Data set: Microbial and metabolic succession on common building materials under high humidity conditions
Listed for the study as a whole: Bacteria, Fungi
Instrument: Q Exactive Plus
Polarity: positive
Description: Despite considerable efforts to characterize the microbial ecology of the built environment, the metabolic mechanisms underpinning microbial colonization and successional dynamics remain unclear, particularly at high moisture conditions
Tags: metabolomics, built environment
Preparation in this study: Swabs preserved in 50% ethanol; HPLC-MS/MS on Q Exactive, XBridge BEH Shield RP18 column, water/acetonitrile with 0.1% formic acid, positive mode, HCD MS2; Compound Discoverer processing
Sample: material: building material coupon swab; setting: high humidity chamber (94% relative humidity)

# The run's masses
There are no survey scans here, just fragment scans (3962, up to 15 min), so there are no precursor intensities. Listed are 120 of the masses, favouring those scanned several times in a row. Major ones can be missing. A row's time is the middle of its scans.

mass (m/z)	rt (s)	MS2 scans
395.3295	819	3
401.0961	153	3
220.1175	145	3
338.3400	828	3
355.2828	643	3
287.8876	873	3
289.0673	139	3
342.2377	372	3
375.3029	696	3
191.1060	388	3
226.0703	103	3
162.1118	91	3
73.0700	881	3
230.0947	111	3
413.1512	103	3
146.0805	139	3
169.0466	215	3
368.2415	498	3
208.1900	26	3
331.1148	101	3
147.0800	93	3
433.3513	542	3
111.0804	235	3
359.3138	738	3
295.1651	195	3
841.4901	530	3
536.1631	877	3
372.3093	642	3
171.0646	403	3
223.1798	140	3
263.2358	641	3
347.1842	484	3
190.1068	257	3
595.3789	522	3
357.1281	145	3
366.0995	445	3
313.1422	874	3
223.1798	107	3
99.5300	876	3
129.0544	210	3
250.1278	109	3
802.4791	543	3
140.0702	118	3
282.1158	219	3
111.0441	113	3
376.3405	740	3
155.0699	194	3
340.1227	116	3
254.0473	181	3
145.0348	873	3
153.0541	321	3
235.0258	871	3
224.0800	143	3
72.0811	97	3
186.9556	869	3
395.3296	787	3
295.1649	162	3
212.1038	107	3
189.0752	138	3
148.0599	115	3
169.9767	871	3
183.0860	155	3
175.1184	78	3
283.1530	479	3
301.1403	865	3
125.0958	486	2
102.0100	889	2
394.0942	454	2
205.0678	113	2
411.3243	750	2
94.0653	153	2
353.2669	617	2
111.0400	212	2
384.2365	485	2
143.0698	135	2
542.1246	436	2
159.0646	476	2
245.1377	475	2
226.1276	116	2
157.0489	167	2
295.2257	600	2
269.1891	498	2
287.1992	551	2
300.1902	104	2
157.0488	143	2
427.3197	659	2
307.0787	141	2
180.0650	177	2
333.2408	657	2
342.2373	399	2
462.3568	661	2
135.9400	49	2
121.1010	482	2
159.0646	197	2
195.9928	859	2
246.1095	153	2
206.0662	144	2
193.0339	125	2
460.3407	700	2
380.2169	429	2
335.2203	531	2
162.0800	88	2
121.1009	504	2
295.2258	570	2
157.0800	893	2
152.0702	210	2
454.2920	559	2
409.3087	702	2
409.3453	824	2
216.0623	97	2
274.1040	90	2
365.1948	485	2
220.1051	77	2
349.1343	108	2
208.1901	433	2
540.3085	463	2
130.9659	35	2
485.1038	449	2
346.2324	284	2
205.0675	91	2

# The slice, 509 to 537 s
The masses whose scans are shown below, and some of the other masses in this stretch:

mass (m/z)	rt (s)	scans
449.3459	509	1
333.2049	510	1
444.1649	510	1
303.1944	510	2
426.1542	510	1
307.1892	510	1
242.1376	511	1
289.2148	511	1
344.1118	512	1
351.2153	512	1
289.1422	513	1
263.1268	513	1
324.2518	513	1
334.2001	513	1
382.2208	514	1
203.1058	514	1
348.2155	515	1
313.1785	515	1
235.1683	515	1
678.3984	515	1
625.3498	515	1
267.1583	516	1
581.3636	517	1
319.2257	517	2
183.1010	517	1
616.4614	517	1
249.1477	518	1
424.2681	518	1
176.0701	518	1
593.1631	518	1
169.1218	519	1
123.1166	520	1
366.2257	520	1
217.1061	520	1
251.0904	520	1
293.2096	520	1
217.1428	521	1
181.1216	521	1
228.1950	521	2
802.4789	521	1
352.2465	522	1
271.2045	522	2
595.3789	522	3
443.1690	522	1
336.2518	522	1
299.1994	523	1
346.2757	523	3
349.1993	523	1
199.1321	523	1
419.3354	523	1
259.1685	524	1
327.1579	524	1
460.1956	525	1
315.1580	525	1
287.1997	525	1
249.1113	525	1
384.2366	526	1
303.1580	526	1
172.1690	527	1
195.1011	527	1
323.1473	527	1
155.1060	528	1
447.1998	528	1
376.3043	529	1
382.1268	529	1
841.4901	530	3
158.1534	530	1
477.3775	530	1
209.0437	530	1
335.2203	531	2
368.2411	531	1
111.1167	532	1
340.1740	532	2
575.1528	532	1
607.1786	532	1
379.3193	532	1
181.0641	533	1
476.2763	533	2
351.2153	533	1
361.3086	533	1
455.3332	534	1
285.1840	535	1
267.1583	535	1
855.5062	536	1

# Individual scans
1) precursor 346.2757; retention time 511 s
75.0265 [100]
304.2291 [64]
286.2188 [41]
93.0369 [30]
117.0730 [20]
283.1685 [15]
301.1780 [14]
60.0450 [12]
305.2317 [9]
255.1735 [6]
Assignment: Neutral losses: C3H6 to 304.2291. Small ions: 60.0450 C2H6NO+. Tentative formulas, best first: C19H40NO2S+ 0.12. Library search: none.

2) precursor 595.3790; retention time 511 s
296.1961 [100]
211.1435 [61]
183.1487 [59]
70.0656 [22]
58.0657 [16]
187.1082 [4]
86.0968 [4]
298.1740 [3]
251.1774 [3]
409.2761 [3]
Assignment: Composition C29H51N6O7+; not identified further.
Peaks:
- m/z 296.1961 C15H26N3O3+
- m/z 211.1435 C11H19N2O2+
- m/z 187.1082 C8H15N2O3+
- m/z 183.1487 C10H19N2O+
- m/z 86.0968 C5H12N+
- m/z 70.0656 C4H8N+
- m/z 58.0657 C3H8N+

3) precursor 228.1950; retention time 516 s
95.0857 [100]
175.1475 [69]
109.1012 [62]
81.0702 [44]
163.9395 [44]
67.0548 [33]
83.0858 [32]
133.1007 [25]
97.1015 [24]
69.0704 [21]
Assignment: Composition C13H26NO2+; not identified further. Likely class: Fatty Acyls.
Peaks:
- m/z 175.1475 C13H19+ (2 H2O + NH3 lost)
- m/z 133.1007 C10H13+
- m/z 109.1012 C8H13+
- m/z 97.1015 C7H13+
- m/z 95.0857 C7H11+
- m/z 83.0858 C6H11+
- m/z 81.0702 C6H9+
- m/z 69.0704 C5H9+
- m/z 67.0548 C5H7+

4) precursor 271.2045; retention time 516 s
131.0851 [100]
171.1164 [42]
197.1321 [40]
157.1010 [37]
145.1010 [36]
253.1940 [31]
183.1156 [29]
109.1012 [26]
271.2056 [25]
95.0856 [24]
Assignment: Composition C19H27O+; not identified further. Likely class: Prenol lipids.
Peaks:
- m/z 271.2056 C19H27O+ precursor
- m/z 253.1940 C19H25+ (H2O lost)
- m/z 197.1321 C15H17+ (C4H10O lost)
- m/z 171.1164 C13H15+
- m/z 157.1010 C12H13+
- m/z 145.1010 C11H13+
- m/z 131.0851 C10H11+
- m/z 109.1012 C8H13+
- m/z 95.0856 C7H11+

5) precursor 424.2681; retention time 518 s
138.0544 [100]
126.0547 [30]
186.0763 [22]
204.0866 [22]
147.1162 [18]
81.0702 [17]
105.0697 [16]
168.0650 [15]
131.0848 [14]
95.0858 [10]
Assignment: Tentative formulas, best first: C23H38NO6+ 0.87. Assuming C23H38NO6+: peaks explained: 204.0866 C8H14NO5+, 186.0763 C8H12NO4+, 168.0650 C8H10NO3+, 147.1162 C11H15+, 131.0848 C10H11+, 105.0697 C8H9+, 95.0858 C7H11+, 81.0702 C6H9+. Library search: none.

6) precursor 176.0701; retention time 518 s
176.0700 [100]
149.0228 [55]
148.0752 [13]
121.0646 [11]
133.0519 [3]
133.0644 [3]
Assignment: Composition C10H10NO2+; not identified further.

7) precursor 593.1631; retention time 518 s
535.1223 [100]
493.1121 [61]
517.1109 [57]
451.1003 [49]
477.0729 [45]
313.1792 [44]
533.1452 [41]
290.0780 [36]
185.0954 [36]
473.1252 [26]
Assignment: [M+H]+ of C31H28O12; a weak lead is aurasperone C, COc1cc(OC)c2c(O)c3c(c(-c4c(O)cc5cc6c(c(O)c5c4OC)C(=O)CC(C)(O)O6)c2c1)OC(C)(O)CC3=O or something close to it. Likely class: Naphthopyrans.
Peaks:
- m/z 535.1223 C28H23O11+ (C3H6O lost)
- m/z 533.1452 C29H25O10+ (C2H4O2 lost)
- m/z 517.1109 C28H21O10+ (C3H8O2 lost)
- m/z 493.1121 C26H21O10+
- m/z 451.1003 C24H19O9+
- m/z 290.0780 C15H14O6+•
- m/z 185.0954 C13H13O+
Ranked candidates for C31H28O12 [M+H]+:
- aurasperone C, COc1cc(OC)c2c(O)c3c(c(-c4c(O)cc5cc6c(c(O)c5c4OC)C(=O)CC(C)(O)O6)c2c1)OC(C)(O)CC3=O 0.43
- something else 0.57

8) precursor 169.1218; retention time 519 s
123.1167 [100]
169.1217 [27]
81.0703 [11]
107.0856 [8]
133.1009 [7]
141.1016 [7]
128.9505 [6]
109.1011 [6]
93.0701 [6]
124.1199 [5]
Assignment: Ion C10H17O2+, likely [M+H]+ of C10H16O2; structure open.
Peaks:
- m/z 169.1217 C10H17O2+ precursor
- m/z 133.1009 C10H13+ (2 H2O lost)
- m/z 123.1167 C9H15+ (CH2O2 lost)
- m/z 109.1011 C8H13+ (C2H4O2 lost)
- m/z 107.0856 C8H11+ (C2H6O2 lost)
- m/z 93.0701 C7H9+ (C3H8O2 lost)
- m/z 81.0703 C6H9+ (C4H8O2 lost)
Ranked candidates for C10H16O2 [M+H]+:
- Chrysanthemic acid, CC(C)=CC1C(C(=O)O)C1(C)C 0.09
- CC1COC(=O)C2C(C)CCC12 0.07
- something else 0.84

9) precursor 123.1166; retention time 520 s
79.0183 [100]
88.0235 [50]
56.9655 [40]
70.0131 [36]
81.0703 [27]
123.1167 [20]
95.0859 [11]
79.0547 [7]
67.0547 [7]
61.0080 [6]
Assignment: Best ion formula, uncertain: C9H15+. Some main peaks are unassigned, so the spectrum may be mixed.

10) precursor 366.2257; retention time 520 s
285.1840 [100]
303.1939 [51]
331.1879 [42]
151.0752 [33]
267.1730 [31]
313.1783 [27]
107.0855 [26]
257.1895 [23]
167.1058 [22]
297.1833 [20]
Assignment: Ion C20H32NO5+, likely [M+NH4]+ of C20H28O5; structure open.
Peaks:
- m/z 313.1783 C20H25O3+ (2 H2O + NH3 lost)
- m/z 303.1939 C19H27O3+ (CH5NO2 lost)
- m/z 285.1840 C19H25O2+
- m/z 267.1730 C19H23O+
- m/z 257.1895 C18H25O+
- m/z 167.1058 C10H15O2+
- m/z 151.0752 C9H11O2+
- m/z 107.0855 C8H11+

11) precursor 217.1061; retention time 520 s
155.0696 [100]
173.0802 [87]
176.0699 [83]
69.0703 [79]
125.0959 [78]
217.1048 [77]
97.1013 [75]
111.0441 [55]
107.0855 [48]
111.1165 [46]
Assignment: Small ions: 125.0959 C8H13O+, 111.1165 C8H15+, 111.0441 C6H7O2+, 107.0855 C8H11+, 97.1013 C7H13+, 69.0703 C5H9+. No confident formula. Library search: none.

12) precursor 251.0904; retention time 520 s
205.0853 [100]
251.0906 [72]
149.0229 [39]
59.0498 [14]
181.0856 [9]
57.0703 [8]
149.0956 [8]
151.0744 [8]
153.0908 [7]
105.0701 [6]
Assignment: Ion C13H15O5+, likely [M+H]+ of C13H14O5; structure open.
Peaks:
- m/z 251.0906 C13H15O5+ precursor
- m/z 205.0853 C12H13O3+ (CH2O2 lost)
- m/z 181.0856 C10H13O3+ (C3H2O2 lost)
- m/z 153.0908 C9H13O2+ (C4H2O3 lost)
- m/z 151.0744 C9H11O2+
- m/z 149.0956 C10H13O+
- m/z 149.0229 C8H5O3+
- m/z 105.0701 C8H9+
- m/z 59.0498 C3H7O+
- m/z 57.0703 C4H9+

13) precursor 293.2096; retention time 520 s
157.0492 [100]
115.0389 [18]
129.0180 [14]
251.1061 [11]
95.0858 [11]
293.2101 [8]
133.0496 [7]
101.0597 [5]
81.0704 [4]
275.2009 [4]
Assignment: Best ion formula, uncertain: C18H29O3+. A better scan would help confirm this. Some main peaks are unassigned, so the spectrum may be mixed.

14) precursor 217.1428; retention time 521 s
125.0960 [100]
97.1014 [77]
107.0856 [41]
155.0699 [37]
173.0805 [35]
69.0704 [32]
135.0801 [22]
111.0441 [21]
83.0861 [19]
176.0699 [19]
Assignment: [M+H]+ of C11H20O4; a weak lead is 10-Methoxy-10-oxodecanoic acid, COC(=O)CCCCCCCCC(=O)O or something close to it.
Peaks:
- m/z 173.0805 C8H13O4+ (C3H8 lost)
- m/z 155.0699 C8H11O3+
- m/z 135.0801 C9H11O+
- m/z 125.0960 C8H13O+ (C3H8O3 lost)
- m/z 111.0441 C6H7O2+
- m/z 107.0856 C8H11+
- m/z 97.1014 C7H13+
- m/z 83.0861 C6H11+
- m/z 69.0704 C5H9+

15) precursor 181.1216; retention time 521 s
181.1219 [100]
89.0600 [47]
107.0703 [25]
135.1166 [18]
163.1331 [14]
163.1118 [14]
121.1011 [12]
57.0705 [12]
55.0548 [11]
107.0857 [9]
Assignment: Ion C11H17O2+, likely [M+H]+ of C11H16O2; structure open.
Peaks:
- m/z 181.1219 C11H17O2+ precursor
- m/z 163.1118 C11H15O+ (H2O lost)
- m/z 135.1166 C10H15+ (CH2O2 lost)
- m/z 121.1011 C9H13+ (C2H4O2 lost)
- m/z 107.0857 C8H11+ (C3H6O2 lost)
- m/z 57.0705 C4H9+
- m/z 55.0548 C4H7+
Ranked candidates for C11H16O2 [M+H]+:
- Dihydroactinidiolide, CC1(C)CCCC2(C)OC(=O)C=C12 0.06
- CC1=C(C)C2(C)CC(=O)OC2(C)C1 0.05
- something else 0.89

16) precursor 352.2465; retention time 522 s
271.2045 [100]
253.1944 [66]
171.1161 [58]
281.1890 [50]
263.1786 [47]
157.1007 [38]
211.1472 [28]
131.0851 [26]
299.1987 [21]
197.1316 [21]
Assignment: Ion C20H34NO4+, likely [M+NH4]+ of C20H30O4; structure open. Likely class: Prenol lipids.
Peaks:
- m/z 281.1890 C20H25O+
- m/z 271.2045 C19H27O+
- m/z 263.1786 C20H23+
- m/z 253.1944 C19H25+
- m/z 171.1161 C13H15+
- m/z 157.1007 C12H13+
- m/z 131.0851 C10H11+

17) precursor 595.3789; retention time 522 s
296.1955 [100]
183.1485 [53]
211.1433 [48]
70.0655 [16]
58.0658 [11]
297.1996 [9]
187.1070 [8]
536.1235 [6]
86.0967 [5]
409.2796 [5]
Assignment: Ion C29H51N6O7+, likely [M+H]+ of C29H50N6O7; structure open.
Peaks:
- m/z 409.2796 C21H37N4O4+
- m/z 211.1433 C11H19N2O2+
- m/z 187.1070 C8H15N2O3+
- m/z 183.1485 C10H19N2O+
- m/z 86.0967 C5H12N+
- m/z 70.0655 C4H8N+
- m/z 58.0658 C3H8N+

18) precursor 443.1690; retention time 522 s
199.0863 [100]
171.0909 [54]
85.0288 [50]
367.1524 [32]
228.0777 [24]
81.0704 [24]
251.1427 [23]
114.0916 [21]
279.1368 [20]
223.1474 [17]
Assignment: Composition C24H27O8+; not identified further. A better scan would help confirm this.
Peaks:
- m/z 367.1524 C22H23O5+ (C2H4O3 lost)
- m/z 279.1368 C19H19O2+
- m/z 251.1427 C18H19O+
- m/z 228.0777 C14H12O3+•
- m/z 223.1474 C17H19+
- m/z 85.0288 C4H5O2+
- m/z 81.0704 C6H9+

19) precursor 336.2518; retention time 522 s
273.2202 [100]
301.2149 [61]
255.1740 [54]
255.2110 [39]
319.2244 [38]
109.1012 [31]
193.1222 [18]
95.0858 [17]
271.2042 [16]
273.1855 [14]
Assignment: Composition C20H34NO3+; not identified further.
Peaks:
- m/z 301.2149 C20H29O2+ (H2O + NH3 lost)
- m/z 273.2202 C19H29O+ (CH5NO2 lost)
- m/z 273.1855 C18H25O2+
- m/z 271.2042 C19H27O+
- m/z 255.2110 C19H27+
- m/z 255.1740 C18H23O+
- m/z 193.1222 C12H17O2+
- m/z 109.1012 C8H13+
- m/z 95.0858 C7H11+

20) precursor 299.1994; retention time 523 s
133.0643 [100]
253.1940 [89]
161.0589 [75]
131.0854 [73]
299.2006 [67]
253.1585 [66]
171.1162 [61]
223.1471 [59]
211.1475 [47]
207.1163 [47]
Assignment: Comes out with scan 16, and the two masses fit one molecule, C20H30O4, as [M+NH4]+ there and [M+H-2H2O]+ here. That would make the ion C20H27O2+.
Peaks:
- m/z 299.2006 C20H27O2+ precursor
- m/z 253.1940 C19H25+ (CH2O2 lost)
- m/z 253.1585 C18H21O+ (C2H6O lost)
- m/z 223.1471 C17H19+ (C3H8O2 lost)
- m/z 211.1475 C16H19+ (C4H8O2 lost)
- m/z 171.1162 C13H15+
- m/z 161.0589 C10H9O2+
- m/z 133.0643 C9H9O+
- m/z 131.0854 C10H11+

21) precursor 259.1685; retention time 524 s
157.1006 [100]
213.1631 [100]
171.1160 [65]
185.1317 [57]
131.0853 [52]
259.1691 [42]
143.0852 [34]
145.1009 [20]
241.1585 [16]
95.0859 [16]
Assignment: Composition C17H23O2+; not identified further.
Peaks:
- m/z 259.1691 C17H23O2+ precursor
- m/z 241.1585 C17H21O+ (H2O lost)
- m/z 213.1631 C16H21+ (CH2O2 lost)
- m/z 185.1317 C14H17+ (C3H6O2 lost)
- m/z 171.1160 C13H15+ (C4H8O2 lost)
- m/z 157.1006 C12H13+
- m/z 145.1009 C11H13+
- m/z 143.0852 C11H11+
- m/z 131.0853 C10H11+
- m/z 95.0859 C7H11+

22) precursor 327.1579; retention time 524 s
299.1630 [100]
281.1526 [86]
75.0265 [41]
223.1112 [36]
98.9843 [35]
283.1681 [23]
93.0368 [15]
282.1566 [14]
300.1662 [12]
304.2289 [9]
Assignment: Composition C20H23O4+; not identified further.
Peaks:
- m/z 299.1630 C19H23O3+ (CO lost)
- m/z 283.1681 C19H23O2+ (CO2 lost)
- m/z 281.1526 C19H21O2+ (CH2O2 lost)
- m/z 223.1112 C16H15O+
Ranked candidates:
- CC12CCCC3(C)C1=C(OC2=O)C(=O)c1cc(C(C)(C)O)ccc13 as [M+H]+ 0.32
- Cc1cc(=O)c(C)c2c3c1CC1C4CC(C)C(CC2)(C(=O)O4)C31O as [M+H]+ 0.05
- Cc1c2c3c(cc(=O)c1C)CCC14C(=O)OC(CC1C)C(C2)C34O as [M+H]+ 0.05
- CC1(C(=O)O)CCCC2(C)C1=C(O)C(=O)c1cc(C(C)(C)O)ccc12 as [M+H-H2O]+ 0.04
- something else 0.54

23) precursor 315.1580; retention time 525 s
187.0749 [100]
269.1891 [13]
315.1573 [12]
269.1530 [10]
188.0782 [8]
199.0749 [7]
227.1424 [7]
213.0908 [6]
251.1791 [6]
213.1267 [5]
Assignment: Composition C19H23O4+; not identified further.
Peaks:
- m/z 315.1573 C19H23O4+ precursor
- m/z 269.1530 C18H21O2+ (CH2O2 lost)
- m/z 227.1424 C16H19O+ (C3H4O3 lost)
- m/z 213.1267 C15H17O+
- m/z 213.0908 C14H13O2+
- m/z 199.0749 C13H11O2+
- m/z 187.0749 C12H11O2+

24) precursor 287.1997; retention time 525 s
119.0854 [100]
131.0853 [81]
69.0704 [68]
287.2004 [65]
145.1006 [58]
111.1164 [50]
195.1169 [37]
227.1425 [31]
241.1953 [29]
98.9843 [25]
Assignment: Composition C19H27O2+; not identified further.
Peaks:
- m/z 287.2004 C19H27O2+ precursor
- m/z 241.1953 C18H25+ (CH2O2 lost)
- m/z 227.1425 C16H19O+ (C3H8O lost)
- m/z 145.1006 C11H13+
- m/z 131.0853 C10H11+
- m/z 119.0854 C9H11+
- m/z 111.1164 C8H15+
- m/z 69.0704 C5H9+

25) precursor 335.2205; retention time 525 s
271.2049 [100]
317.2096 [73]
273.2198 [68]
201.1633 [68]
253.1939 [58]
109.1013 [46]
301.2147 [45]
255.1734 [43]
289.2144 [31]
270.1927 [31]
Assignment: Composition C20H31O4+; not identified further.
Peaks:
- m/z 317.2096 C20H29O3+ (H2O lost)
- m/z 273.2198 C19H29O+ (CH2O3 lost)
- m/z 271.2049 C19H27O+ (CH2O2 + H2O lost)
- m/z 255.1734 C18H23O+
- m/z 253.1939 C19H25+
- m/z 201.1633 C15H21+
- m/z 109.1013 C8H13+

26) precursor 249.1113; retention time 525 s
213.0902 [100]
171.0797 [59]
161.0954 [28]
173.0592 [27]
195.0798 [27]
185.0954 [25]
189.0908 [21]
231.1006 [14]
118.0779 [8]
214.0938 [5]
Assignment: Ion C14H17O4+, likely [M+H]+ of C14H16O4; structure open. Likely class: Benzopyrans.
Peaks:
- m/z 231.1006 C14H15O3+ (H2O lost)
- m/z 213.0902 C14H13O2+ (2 H2O lost)
- m/z 195.0798 C14H11O+ (3 H2O lost)
- m/z 189.0908 C12H13O2+ (C2H4O2 lost)
- m/z 185.0954 C13H13O+ (CH2O2 + H2O lost)
- m/z 173.0592 C11H9O2+ (C3H8O2 lost)
- m/z 171.0797 C12H11O+ (C2H6O3 lost)
- m/z 161.0954 C11H13O+ (C3H4O3 lost)

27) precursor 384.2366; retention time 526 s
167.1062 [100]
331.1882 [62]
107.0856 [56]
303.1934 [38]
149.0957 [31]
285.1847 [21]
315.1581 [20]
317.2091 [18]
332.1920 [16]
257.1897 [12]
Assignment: Ion C20H34NO6+, likely [M+NH4]+ of C20H30O6; structure open. Likely class: Prenol lipids.
Peaks:
- m/z 285.1847 C19H25O2+
- m/z 257.1897 C18H25O+
- m/z 167.1062 C10H15O2+
- m/z 149.0957 C10H13O+
- m/z 107.0856 C8H11+

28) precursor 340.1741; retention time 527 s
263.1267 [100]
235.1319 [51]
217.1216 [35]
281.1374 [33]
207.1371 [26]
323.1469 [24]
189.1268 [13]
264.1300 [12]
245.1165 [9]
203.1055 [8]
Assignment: Ion C17H26NO6+, likely [M+NH4]+ of C17H22O6; structure open.
Peaks:
- m/z 281.1374 C15H21O5+ (C2H5NO lost)
- m/z 263.1267 C15H19O4+ (C2H7NO2 lost)
- m/z 245.1165 C15H17O3+
- m/z 235.1319 C14H19O3+
- m/z 217.1216 C14H17O2+
- m/z 207.1371 C13H19O2+
- m/z 203.1055 C13H15O2+
- m/z 189.1268 C13H17O+

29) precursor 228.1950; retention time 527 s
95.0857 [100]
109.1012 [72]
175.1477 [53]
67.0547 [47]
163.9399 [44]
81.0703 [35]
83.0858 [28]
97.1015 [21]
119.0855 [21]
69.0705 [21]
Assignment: Composition C13H26NO2+; not identified further.
Peaks:
- m/z 175.1477 C13H19+ (2 H2O + NH3 lost)
- m/z 119.0855 C9H11+
- m/z 109.1012 C8H13+
- m/z 97.1015 C7H13+
- m/z 95.0857 C7H11+
- m/z 83.0858 C6H11+
- m/z 81.0703 C6H9+
- m/z 69.0705 C5H9+
- m/z 67.0547 C5H7+

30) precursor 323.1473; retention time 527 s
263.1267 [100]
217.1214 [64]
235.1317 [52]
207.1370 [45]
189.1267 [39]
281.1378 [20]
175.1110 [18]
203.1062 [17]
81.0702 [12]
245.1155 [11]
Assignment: Appears at about the same time as scan 28, and the two masses fit one molecule, C17H22O6, as [M+NH4]+ there and [M+H]+ here. So this ion is probably C17H23O6+.
Peaks:
- m/z 281.1378 C15H21O5+ (C2H2O lost)
- m/z 263.1267 C15H19O4+ (C2H4O2 lost)
- m/z 235.1317 C14H19O3+ (C3H4O3 lost)
- m/z 217.1214 C14H17O2+
- m/z 207.1370 C13H19O2+
- m/z 203.1062 C13H15O2+
- m/z 189.1267 C13H17O+
- m/z 175.1110 C12H15O+
- m/z 81.0702 C6H9+

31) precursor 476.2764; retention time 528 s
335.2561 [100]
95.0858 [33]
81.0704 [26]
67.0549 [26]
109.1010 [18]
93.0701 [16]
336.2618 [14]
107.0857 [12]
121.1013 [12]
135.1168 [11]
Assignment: Level 3: LPE 18:3 | C23H42NO7P | [M+H]+.
Peaks:
- m/z 135.1168 C10H15+
- m/z 121.1013 C9H13+
- m/z 109.1010 C8H13+
- m/z 107.0857 C8H11+
- m/z 95.0858 C7H11+
- m/z 93.0701 C7H9+
- m/z 81.0704 C6H9+
- m/z 67.0549 C5H7+

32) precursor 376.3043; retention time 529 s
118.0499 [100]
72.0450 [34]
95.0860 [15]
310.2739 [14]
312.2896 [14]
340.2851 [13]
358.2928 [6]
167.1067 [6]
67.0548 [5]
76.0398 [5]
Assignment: Composition C20H42NO5+; not identified further. Likely class: Carboxylic acids and derivatives.
Peaks:
- m/z 340.2851 C20H38NO3+ (2 H2O lost)
- m/z 312.2896 C19H38NO2+ (CH2O2 + H2O lost)
- m/z 310.2739 C19H36NO2+
- m/z 167.1067 C10H15O2+
- m/z 118.0499 C4H8NO3+
- m/z 95.0860 C7H11+
- m/z 76.0398 C2H6NO2+
- m/z 72.0450 C3H6NO+
- m/z 67.0548 C5H7+

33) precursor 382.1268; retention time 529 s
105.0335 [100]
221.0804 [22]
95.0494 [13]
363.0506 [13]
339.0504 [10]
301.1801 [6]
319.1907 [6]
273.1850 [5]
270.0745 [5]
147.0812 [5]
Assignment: Best ion formula, uncertain: C21H20NO6+.
Peaks:
- m/z 221.0804 C12H13O4+
- m/z 147.0812 C10H11O+
- m/z 105.0335 C7H5O+
- m/z 95.0494 C6H7O+

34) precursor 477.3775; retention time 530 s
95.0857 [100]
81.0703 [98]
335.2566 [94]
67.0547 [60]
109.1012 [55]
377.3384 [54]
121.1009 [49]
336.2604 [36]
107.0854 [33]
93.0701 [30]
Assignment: Ion C26H53O7+, likely [M+H]+ of C26H52O7; structure open.
Peaks:
- m/z 121.1009 C9H13+
- m/z 109.1012 C8H13+
- m/z 107.0854 C8H11+
- m/z 95.0857 C7H11+
- m/z 93.0701 C7H9+
- m/z 81.0703 C6H9+
- m/z 67.0547 C5H7+

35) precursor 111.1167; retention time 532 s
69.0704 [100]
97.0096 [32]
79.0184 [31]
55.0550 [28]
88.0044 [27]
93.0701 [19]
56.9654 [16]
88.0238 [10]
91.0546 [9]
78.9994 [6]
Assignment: Composition C8H15+; not identified further.
Peaks:
- m/z 69.0704 C5H9+ (C3H6 lost)
- m/z 55.0550 C4H7+ (C4H8 lost)

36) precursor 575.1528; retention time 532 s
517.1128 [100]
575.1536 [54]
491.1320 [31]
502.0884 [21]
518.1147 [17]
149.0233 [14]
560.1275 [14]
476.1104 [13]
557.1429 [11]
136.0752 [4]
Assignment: Ion C31H27O11+, likely [M+H]+ of C31H26O11; structure open. Likely class: Naphthopyrans.
Peaks:
- m/z 575.1536 C31H27O11+ precursor
- m/z 557.1429 C31H25O10+ (H2O lost)
- m/z 517.1128 C28H21O10+ (C3H6O lost)
- m/z 502.0884 C27H18O10+•
- m/z 491.1320 C27H23O9+ (C4H4O2 lost)
- m/z 476.1104 C26H20O9+•
- m/z 149.0233 C8H5O3+
Ranked candidates for C31H26O11 [M+H]+:
- Aurasperone F, COc1cc(OC)c2c(O)c3c(=O)cc(C)oc3c(-c3c(O)cc4cc5c(c(O)c4c3OC)C(=O)CC(C)(O)O5)c2c1 0.12
- Teratopyrone B, COc1cc(OC)c2c(O)c3c(=O)cc(C)oc3c(-c3c(OC)cc4cc5c(c(O)c4c3O)C(=O)CC(C)(O)O5)c2c1 0.05
- COc1cc(OC)c2c(O)c3c(c(-c4c(O)cc5cc(O)c6c(=O)cc(C)oc6c5c4OC)c2c1)OC(C)(O)CC3=O 0.05
- Nigerasperone C, COc1cc(OC)c2c(O)c3c(c(-c4c(OC)c5c(O)c6c(O)cc(C)oc6cc5cc4=O)c2c1)OC(C)(O)CC3=O 0.05
- something else 0.73

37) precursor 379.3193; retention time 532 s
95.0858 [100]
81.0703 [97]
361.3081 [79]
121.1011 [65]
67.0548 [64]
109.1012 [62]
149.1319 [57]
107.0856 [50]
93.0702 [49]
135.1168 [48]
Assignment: Composition C24H43O3+; not identified further.
Peaks:
- m/z 361.3081 C24H41O2+ (H2O lost)
- m/z 149.1319 C11H17+
- m/z 135.1168 C10H15+
- m/z 121.1011 C9H13+
- m/z 109.1012 C8H13+
- m/z 107.0856 C8H11+
- m/z 95.0858 C7H11+
- m/z 93.0702 C7H9+
- m/z 81.0703 C6H9+
- m/z 67.0548 C5H7+

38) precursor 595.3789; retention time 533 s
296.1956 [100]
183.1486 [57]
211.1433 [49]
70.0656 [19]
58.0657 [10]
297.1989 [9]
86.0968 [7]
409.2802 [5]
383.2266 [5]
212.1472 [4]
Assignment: Ion C29H51N6O7+, likely [M+H]+ of C29H50N6O7; structure open.
Peaks:
- m/z 409.2802 C21H37N4O4+
- m/z 296.1956 C15H26N3O3+
- m/z 211.1433 C11H19N2O2+
- m/z 183.1486 C10H19N2O+
- m/z 86.0968 C5H12N+
- m/z 70.0656 C4H8N+
- m/z 58.0657 C3H8N+

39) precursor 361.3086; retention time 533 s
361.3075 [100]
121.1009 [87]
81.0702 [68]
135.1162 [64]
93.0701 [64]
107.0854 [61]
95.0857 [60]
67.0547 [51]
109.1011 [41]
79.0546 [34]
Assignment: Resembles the [M+H]+ spectrum of FA 18:4 ethyl ester (m/z 305.2475); the precursor differs by +C4H8. (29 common, 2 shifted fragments) Ion C24H41O2+, neutral C24H40O2. Likely change: C4H8 more (longer chain). The formula is firmer than the structure.
Peaks:
- m/z 361.3075 C24H41O2+ precursor
- m/z 135.1162 C10H15+
- m/z 121.1009 C9H13+
- m/z 109.1011 C8H13+
- m/z 107.0854 C8H11+
- m/z 95.0857 C7H11+
- m/z 93.0701 C7H9+
- m/z 81.0702 C6H9+
- m/z 79.0546 C6H7+
- m/z 67.0547 C5H7+

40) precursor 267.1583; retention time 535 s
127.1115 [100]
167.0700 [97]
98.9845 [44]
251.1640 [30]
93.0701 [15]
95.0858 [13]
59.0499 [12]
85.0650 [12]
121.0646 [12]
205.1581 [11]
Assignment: Ion C15H23O4+, likely [M+H]+ of C15H22O4; structure open.
Peaks:
- m/z 205.1581 C14H21O+ (CH2O3 lost)
- m/z 167.0700 C9H11O3+
- m/z 127.1115 C8H15O+
- m/z 121.0646 C8H9O+
- m/z 95.0858 C7H11+
- m/z 93.0701 C7H9+
- m/z 85.0650 C5H9O+
- m/z 59.0499 C3H7O+

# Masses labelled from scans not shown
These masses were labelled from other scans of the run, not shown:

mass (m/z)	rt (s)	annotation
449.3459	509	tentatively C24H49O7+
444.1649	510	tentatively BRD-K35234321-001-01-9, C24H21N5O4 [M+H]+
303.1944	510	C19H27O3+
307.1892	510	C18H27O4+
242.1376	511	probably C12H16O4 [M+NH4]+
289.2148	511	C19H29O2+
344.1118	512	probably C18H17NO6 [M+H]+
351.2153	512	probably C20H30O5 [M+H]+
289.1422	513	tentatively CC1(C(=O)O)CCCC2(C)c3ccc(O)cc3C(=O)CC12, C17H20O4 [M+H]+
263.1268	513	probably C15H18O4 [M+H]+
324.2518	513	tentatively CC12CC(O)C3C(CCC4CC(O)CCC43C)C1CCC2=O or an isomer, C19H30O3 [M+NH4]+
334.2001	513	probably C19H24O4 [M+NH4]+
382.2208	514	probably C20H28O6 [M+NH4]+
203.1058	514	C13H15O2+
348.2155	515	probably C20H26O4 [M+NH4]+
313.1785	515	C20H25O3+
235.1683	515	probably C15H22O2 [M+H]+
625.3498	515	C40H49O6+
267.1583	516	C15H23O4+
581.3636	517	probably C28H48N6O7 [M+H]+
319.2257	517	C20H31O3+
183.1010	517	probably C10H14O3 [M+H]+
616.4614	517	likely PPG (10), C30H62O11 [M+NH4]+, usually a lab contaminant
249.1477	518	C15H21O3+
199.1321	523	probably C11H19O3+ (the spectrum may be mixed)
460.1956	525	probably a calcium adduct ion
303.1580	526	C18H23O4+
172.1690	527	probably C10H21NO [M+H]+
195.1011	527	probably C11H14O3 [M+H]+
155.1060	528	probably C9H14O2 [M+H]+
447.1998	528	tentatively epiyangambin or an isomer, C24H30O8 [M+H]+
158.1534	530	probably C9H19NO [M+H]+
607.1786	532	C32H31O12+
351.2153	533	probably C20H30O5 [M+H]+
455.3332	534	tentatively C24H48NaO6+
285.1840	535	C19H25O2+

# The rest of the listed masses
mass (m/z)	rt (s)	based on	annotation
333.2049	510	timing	probably [M+H-H2O]+ of the molecule that gives 351.2153 (C20H30O5)
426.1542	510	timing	probably [M+H-H2O]+ of the molecule that gives 444.1649 (tentatively BRD-K35234321-001-01-9)
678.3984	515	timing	probably [2M+NH4]+ of the molecule that gives 348.2155 (C20H26O4)
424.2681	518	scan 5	unknown
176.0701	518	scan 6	probably C10H10NO2+
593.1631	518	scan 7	tentatively aurasperone C or an isomer, C31H28O12 [M+H]+
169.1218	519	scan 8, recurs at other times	probably C10H16O2 [M+H]+ (perhaps background, or a peak's tail)
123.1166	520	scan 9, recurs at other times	tentatively C9H15+ (the spectrum may be mixed) (perhaps background, or a peak's tail)
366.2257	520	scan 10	probably C20H28O5 [M+NH4]+
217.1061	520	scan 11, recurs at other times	unknown (perhaps background, or a peak's tail)
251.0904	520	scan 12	probably C13H14O5 [M+H]+
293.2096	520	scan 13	tentatively C18H29O3+ (the spectrum may be mixed)
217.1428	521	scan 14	tentatively 10-Methoxy-10-oxodecanoic acid or an isomer, C11H20O4 [M+H]+, usually a lab contaminant
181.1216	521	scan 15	probably C11H16O2 [M+H]+
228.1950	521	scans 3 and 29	C13H26NO2+
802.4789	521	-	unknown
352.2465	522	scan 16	probably C20H30O4 [M+NH4]+
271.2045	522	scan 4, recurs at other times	C19H27O+ (perhaps background, or a peak's tail)
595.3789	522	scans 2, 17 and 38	probably C29H50N6O7 [M+H]+
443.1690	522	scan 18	probably C24H27O8+
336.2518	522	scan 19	C20H34NO3+
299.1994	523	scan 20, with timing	probably [M+H-2H2O]+ of the molecule that gives 352.2465 (C20H30O4)
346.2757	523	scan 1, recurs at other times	unknown (perhaps background, or a peak's tail)
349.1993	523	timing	probably [M+H]+ of the molecule that gives 366.2257 (C20H28O5)
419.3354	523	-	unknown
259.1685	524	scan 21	C17H23O2+
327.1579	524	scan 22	C20H23O4+
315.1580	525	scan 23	C19H23O4+
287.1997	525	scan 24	C19H27O2+
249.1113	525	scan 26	probably C14H16O4 [M+H]+
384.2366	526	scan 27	probably C20H30O6 [M+NH4]+
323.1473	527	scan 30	probably C17H22O6 [M+H]+
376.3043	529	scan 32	C20H42NO5+
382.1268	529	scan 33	tentatively C21H20NO6+
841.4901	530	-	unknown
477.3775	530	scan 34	probably C26H52O7 [M+H]+
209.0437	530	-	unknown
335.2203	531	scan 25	C20H31O4+
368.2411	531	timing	probably [M+NH4]+ of the molecule that gives 351.2153 (C20H30O5)
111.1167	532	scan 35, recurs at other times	C8H15+ (perhaps background, or a peak's tail)
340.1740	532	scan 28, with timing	probably [M+NH4]+ of the molecule that gives 323.1473 (C17H22O6)
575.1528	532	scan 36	probably C31H26O11 [M+H]+
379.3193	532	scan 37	C24H43O3+
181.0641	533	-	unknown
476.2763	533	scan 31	LPE 18:3, C23H42NO7P [M+H]+
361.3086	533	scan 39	probably C24H40O2 [M+H]+
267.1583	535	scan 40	probably C15H22O4 [M+H]+
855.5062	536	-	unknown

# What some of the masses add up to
- At 510 s, 2 masses probably come from one molecule, tentatively BRD-K35234321-001-01-9 (C24H21N5O4): 444.1649 [M+H]+ and 426.1542 [M+H-H2O]+.
- At 512 s, 2 masses probably come from one molecule, C20H30O5: 351.2153 [M+H]+ and 333.2049 [M+H-H2O]+.
- At 515 s, 2 masses probably come from one molecule, C20H26O4: 348.2155 [M+NH4]+ and 678.3984 [2M+NH4]+.
- At 520 s, 2 masses probably come from one molecule, C20H28O5: 366.2257 [M+NH4]+ and 349.1993 [M+H]+.
- At 522 s, 2 masses probably come from one molecule, C20H30O4: 352.2465 [M+NH4]+ and 299.1994 [M+H-2H2O]+.
- At 527 s, 2 masses probably come from one molecule, C17H22O6: 323.1473 [M+H]+ and 340.1740 [M+NH4]+.
- At 533 s, 2 masses probably come from one molecule, C20H30O5: 351.2153 [M+H]+ and 368.2411 [M+NH4]+.